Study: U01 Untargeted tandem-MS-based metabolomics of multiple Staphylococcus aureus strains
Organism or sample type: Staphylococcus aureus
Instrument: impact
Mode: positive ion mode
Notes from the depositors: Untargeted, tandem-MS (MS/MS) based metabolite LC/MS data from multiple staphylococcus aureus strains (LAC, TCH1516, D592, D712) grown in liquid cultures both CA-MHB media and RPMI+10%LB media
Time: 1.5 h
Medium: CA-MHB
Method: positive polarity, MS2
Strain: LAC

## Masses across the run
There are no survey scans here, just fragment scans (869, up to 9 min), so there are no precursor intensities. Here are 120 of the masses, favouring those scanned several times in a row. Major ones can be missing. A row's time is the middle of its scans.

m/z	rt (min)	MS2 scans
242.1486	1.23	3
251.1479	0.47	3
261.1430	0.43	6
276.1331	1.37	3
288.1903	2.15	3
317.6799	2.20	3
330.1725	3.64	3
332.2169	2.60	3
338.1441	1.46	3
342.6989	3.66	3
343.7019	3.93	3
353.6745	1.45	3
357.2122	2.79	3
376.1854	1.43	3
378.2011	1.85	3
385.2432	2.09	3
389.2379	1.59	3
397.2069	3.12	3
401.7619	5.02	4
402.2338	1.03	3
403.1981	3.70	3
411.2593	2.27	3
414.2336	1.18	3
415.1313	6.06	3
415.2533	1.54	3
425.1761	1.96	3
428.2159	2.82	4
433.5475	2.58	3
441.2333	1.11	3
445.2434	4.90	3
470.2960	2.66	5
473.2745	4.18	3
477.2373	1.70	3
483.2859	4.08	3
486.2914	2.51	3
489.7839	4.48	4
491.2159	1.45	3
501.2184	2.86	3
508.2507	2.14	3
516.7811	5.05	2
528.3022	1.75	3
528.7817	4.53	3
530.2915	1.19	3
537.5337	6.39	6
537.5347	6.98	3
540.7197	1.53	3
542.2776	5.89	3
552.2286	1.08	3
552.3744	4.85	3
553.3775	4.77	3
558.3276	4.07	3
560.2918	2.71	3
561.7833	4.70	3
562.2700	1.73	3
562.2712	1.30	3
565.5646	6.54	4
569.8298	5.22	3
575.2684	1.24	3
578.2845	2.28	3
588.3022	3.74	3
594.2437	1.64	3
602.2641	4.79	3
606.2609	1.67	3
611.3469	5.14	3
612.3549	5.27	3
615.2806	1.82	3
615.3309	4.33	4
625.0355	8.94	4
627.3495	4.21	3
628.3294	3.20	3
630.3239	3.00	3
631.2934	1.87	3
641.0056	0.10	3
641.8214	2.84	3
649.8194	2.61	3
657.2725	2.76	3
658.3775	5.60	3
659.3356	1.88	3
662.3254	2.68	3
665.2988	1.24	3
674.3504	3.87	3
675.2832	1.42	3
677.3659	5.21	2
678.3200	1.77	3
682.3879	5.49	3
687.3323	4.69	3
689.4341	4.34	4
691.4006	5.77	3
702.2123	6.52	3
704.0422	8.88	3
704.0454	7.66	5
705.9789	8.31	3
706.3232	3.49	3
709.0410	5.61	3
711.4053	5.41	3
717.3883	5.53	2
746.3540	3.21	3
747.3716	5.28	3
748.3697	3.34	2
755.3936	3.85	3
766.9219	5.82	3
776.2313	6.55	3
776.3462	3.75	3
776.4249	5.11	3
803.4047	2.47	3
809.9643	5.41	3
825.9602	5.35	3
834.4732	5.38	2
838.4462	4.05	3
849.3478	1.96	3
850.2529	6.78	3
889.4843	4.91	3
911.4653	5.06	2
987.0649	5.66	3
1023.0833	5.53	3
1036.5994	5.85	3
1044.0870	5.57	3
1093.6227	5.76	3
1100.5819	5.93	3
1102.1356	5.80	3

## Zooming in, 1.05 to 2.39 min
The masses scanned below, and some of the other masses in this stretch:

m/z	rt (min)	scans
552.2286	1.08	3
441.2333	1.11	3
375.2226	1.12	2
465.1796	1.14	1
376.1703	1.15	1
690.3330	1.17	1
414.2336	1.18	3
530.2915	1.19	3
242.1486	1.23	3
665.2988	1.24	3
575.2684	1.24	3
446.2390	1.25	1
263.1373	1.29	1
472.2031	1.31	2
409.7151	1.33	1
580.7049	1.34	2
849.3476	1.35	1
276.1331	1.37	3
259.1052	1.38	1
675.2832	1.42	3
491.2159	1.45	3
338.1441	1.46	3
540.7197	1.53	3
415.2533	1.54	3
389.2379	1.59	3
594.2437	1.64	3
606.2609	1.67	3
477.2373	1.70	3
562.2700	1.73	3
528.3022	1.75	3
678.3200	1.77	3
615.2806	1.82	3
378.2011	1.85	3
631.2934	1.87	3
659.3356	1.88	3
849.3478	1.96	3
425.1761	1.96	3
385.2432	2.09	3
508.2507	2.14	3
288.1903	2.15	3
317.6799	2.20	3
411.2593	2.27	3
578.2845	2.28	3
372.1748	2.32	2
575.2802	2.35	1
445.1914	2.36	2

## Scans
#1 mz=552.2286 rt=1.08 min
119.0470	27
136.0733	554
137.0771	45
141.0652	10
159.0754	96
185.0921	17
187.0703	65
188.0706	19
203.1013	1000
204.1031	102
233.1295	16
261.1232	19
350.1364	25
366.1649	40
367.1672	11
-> Tentatively CC(NC(=O)C(N)CC(=O)O)C(=O)NC(Cc1ccc(O)cc1)C(=O)N1CCCC1C(=O)NC(CO)C(=O)O or a related isomer (C24H33N5O10, [M+H]+). Likely class: Polypeptides.
Annotated peaks:
203.1013 = C8H15N2O4+
187.0703 = C7H11N2O4+
159.0754 = C6H11N2O3+

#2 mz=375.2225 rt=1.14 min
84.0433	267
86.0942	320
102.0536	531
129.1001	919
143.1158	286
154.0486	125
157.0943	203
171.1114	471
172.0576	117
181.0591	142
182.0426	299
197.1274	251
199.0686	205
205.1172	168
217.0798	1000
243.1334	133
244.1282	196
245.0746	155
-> Ion C16H31N4O6+, likely [M+H]+ of C16H30N4O6; structure open.
Annotated peaks:
245.0746 = C9H13N2O6+
244.1282 = C10H18N3O4+
243.1334 = C11H19N2O4+
217.0798 = C8H13N2O5+
205.1172 = C8H17N2O4+
199.0686 = C8H11N2O4+
197.1274 = C10H17N2O2+
181.0591 = C8H9N2O3+
171.1114 = C8H15N2O2+
154.0486 = C7H8NO3+
143.1158 = C7H15N2O+
102.0536 = C4H8NO2+
84.0433 = C4H6NO+

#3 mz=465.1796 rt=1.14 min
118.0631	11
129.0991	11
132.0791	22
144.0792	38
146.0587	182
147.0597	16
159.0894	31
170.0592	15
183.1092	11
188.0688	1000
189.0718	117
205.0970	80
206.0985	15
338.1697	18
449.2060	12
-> Best ion formula, uncertain: C21H29N4O6S+.
Annotated peaks:
205.0970 = C11H13N2O2+
188.0688 = C11H10NO2+
146.0587 = C9H8NO+
Structure candidates for C21H28N4O6S [M+H]+, most likely first:
15% CSCCC(NC(=O)C(N)CCC(=O)O)C(=O)NC(Cc1c[nH]c2ccccc12)C(=O)O
10% CSCCC(N)C(=O)NC(CCC(=O)O)C(=O)NC(Cc1c[nH]c2ccccc12)C(=O)O
75% other

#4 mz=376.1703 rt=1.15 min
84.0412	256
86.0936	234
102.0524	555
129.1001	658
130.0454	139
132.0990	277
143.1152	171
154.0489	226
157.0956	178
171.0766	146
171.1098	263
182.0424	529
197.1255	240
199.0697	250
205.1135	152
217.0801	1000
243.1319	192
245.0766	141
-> Composition C15H26N3O8+; not identified further. This scan alone may not settle the call.

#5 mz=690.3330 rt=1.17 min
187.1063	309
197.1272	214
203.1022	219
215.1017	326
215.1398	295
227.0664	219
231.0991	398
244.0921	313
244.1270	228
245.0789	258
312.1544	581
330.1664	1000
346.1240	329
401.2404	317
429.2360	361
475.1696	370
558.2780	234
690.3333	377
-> Ion C28H48N7O13+, likely [M+H]+ of C28H47N7O13; structure open.
Annotated peaks:
690.3333 = precursor
244.1270 = C10H18N3O4+
197.1272 = C10H17N2O2+
187.1063 = C8H15N2O3+

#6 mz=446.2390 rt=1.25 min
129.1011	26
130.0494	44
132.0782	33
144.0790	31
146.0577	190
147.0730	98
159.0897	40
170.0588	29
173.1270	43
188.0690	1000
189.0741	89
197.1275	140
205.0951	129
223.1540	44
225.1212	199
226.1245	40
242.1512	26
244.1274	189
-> Ion C22H32N5O5+, likely [M+H]+ of C22H31N5O5; structure open.
Annotated peaks:
244.1274 = C10H18N3O4+
225.1212 = C11H17N2O3+
205.0951 = C11H13N2O2+
197.1275 = C10H17N2O2+
188.0690 = C11H10NO2+
173.1270 = C8H17N2O2+
159.0897 = C10H11N2+
130.0494 = C5H8NO3+
Structure candidates for C22H31N5O5 [M+H]+, most likely first:
25% CC(C)CC(NC(=O)C(N)CCC(N)=O)C(=O)NC(Cc1c[nH]c2ccccc12)C(=O)O
6% CCC(C)C(NC(=O)C(N)CCC(N)=O)C(=O)NC(Cc1c[nH]c2ccccc12)C(=O)O
5% CC(C)CC(N)C(=O)NC(CCC(N)=O)C(=O)NC(Cc1c[nH]c2ccccc12)C(=O)O
64% other

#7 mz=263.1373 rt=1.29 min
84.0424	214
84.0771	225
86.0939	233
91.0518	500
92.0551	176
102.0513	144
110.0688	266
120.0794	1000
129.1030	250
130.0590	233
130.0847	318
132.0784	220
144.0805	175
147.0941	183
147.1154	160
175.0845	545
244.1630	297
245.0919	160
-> Ion C14H19N2O3+, likely [M+H]+ of C14H18N2O3; structure open. This scan alone may not settle the call.
Annotated peaks:
175.0845 = C10H11N2O+ loss of C4H8O2
147.1154 = C11H15+
144.0805 = C10H10N+
130.0847 = C6H12NO2+
129.1030 = C6H13N2O+
120.0794 = C8H10N+

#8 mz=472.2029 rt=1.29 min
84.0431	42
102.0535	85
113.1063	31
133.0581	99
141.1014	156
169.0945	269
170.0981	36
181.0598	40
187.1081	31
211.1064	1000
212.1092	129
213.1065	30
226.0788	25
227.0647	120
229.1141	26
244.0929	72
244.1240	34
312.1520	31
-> Best ion formula, uncertain: C19H30N5O9+.
Annotated peaks:
227.0647 = C9H11N2O5+
211.1064 = C10H15N2O3+
181.0598 = C8H9N2O3+
141.1014 = C7H13N2O+
102.0535 = C4H8NO2+
84.0431 = C4H6NO+

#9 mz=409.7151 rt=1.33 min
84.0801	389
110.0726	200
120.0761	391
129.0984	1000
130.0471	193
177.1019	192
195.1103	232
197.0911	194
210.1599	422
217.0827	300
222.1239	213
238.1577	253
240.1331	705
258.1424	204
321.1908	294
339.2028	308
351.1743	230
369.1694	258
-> Low-mass fragments fit 84.0801 C5H10N+.

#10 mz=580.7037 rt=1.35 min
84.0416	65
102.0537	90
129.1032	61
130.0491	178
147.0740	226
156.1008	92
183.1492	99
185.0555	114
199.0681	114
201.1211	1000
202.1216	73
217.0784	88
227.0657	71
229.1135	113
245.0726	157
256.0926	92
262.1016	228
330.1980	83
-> Low-mass fragments fit 130.0491 C5H8NO3+, 102.0537 C4H8NO2+.

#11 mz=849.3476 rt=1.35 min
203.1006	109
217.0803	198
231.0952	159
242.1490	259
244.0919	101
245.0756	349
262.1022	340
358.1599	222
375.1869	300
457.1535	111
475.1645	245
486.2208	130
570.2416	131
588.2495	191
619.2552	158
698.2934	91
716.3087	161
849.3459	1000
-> Best ion formula, uncertain: C33H53N8O18+.
Annotated peaks:
849.3459 = precursor
242.1490 = C11H20N3O3+

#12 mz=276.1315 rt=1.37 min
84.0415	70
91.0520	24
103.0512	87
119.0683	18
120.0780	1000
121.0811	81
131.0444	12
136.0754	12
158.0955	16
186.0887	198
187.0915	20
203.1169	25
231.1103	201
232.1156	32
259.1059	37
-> Tentatively Cyclo(S-Phe-S-Gln), NC(=O)CCC1NC(=O)C(Cc2ccccc2)NC1=O or a related isomer (C14H17N3O3, [M+H]+). Likely class: Carboxylic acids and derivatives.
Annotated peaks:
231.1103 = C13H15N2O2+ loss of CH3NO

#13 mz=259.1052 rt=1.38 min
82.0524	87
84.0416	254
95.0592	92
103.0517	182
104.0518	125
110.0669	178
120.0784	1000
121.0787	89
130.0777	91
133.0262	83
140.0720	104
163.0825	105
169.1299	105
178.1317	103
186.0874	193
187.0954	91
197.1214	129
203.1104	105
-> Elutes with scan 12, and together they fit one molecule, C14H17N3O3, as [M+H]+ there and [M+H-NH3]+ here. That would make the ion C14H15N2O3+.

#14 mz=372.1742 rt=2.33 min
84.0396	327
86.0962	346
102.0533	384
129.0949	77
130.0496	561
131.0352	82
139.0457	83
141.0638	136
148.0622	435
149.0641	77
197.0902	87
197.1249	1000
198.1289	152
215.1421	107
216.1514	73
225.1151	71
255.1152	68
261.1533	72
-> Composition C16H26N3O7+; not identified further.
Annotated peaks:
255.1152 = C8H19N2O7+
215.1421 = C15H19O+
197.0902 = C9H13N2O3+
141.0638 = C6H9N2O2+
130.0496 = C5H8NO3+
102.0533 = C4H8NO2+
86.0962 = C5H12N+
Structure candidates, most likely first:
12% Glu-Leu-Glu, CC(C)CC(NC(=O)C(N)CCC(=O)O)C(=O)NC(CCC(=O)O)C(=O)O as [M+H-H2O]+
4% CC(C)CC(NC(=O)C1CCC(=O)N1)C(=O)NC(CCC(=O)O)C(=O)O as [M+H]+ (in silico)
3% CCC(C)C(NC(=O)C1CCC(=O)N1)C(=O)NC(CCC(=O)O)C(=O)O as [M+H]+ (in silico)
81% other

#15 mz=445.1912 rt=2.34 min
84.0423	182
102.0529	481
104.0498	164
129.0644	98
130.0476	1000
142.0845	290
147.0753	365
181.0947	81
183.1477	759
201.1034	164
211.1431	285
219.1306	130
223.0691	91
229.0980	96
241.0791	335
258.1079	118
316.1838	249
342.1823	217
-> Ranked ion formulas (unconfirmed): C22H29N4O4S+, score 0.10. Low-mass fragments fit 104.0498 C7H6N+.

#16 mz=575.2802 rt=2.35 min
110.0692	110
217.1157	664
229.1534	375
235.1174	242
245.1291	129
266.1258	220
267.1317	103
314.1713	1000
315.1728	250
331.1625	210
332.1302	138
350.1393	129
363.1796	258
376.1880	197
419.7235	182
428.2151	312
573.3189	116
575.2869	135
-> Tentatively NC(=O)CCC(NC(=O)C1CCCN1C(=O)C1CCCN1C(=O)C(N)Cc1ccccc1)C(=O)NC(CO)C(=O)O or a related isomer (C27H38N6O8, [M+H]+). Likely class: Polypeptides. This scan alone may not settle the call.
Annotated peaks:
332.1302 = C14H22NO8+
331.1625 = C18H23N2O4+
229.1534 = C11H21N2O3+

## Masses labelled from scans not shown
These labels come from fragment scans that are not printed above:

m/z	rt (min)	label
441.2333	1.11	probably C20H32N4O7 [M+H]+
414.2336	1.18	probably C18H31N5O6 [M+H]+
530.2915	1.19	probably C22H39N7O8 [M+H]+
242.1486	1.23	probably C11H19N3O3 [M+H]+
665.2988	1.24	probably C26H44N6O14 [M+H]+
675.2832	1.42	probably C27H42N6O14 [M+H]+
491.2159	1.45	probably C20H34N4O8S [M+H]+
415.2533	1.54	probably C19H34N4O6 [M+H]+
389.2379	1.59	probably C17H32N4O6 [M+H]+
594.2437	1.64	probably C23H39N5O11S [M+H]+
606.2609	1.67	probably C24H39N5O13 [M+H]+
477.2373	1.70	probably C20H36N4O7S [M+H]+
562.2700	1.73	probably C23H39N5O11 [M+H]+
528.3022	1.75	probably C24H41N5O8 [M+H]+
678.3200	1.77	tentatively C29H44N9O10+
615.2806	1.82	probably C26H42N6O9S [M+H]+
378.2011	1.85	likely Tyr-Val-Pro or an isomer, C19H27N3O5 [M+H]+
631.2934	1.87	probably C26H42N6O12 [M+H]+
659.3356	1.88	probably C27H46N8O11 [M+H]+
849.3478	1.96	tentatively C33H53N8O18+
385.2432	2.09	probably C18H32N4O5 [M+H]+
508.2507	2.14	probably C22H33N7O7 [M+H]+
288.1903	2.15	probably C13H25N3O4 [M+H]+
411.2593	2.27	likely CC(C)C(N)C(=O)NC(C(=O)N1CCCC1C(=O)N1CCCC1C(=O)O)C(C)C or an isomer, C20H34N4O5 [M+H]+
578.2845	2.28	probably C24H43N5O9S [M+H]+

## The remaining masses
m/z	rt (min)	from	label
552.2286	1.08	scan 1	tentatively CC(NC(=O)C(N)CC(=O)O)C(=O)NC(Cc1ccc(O)cc1)C(=O)N1CCCC1C(=O)NC(CO)C(=O)O or an isomer, C24H33N5O10 [M+H]+
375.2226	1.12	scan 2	probably C16H30N4O6 [M+H]+
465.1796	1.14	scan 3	tentatively C21H29N4O6S+
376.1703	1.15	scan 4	probably C15H26N3O8+
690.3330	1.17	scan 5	probably C28H47N7O13 [M+H]+
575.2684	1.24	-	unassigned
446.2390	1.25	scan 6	probably C22H31N5O5 [M+H]+
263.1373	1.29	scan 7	probably C14H18N2O3 [M+H]+
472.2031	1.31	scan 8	tentatively C19H30N5O9+
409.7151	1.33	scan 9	unassigned
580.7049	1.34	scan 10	unassigned
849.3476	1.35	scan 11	tentatively C33H53N8O18+
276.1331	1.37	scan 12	tentatively Cyclo(S-Phe-S-Gln) or an isomer, C14H17N3O3 [M+H]+
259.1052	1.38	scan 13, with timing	probably [M+H-NH3]+ of the molecule that gives 276.1331 (tentatively Cyclo(S-Phe-S-Gln) or an isomer)
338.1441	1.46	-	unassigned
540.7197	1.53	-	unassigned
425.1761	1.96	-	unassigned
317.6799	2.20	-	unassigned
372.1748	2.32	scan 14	C16H26N3O7+
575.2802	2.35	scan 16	tentatively NC(=O)CCC(NC(=O)C1CCCN1C(=O)C1CCCN1C(=O)C(N)Cc1ccccc1)C(=O)NC(CO)C(=O)O or an isomer, C27H38N6O8 [M+H]+
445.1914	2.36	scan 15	unassigned

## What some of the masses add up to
- At 1.37 min, 2 masses probably come from one molecule, tentatively Cyclo(S-Phe-S-Gln) or an isomer (C14H17N3O3): 276.1331 [M+H]+ and 259.1052 [M+H-NH3]+.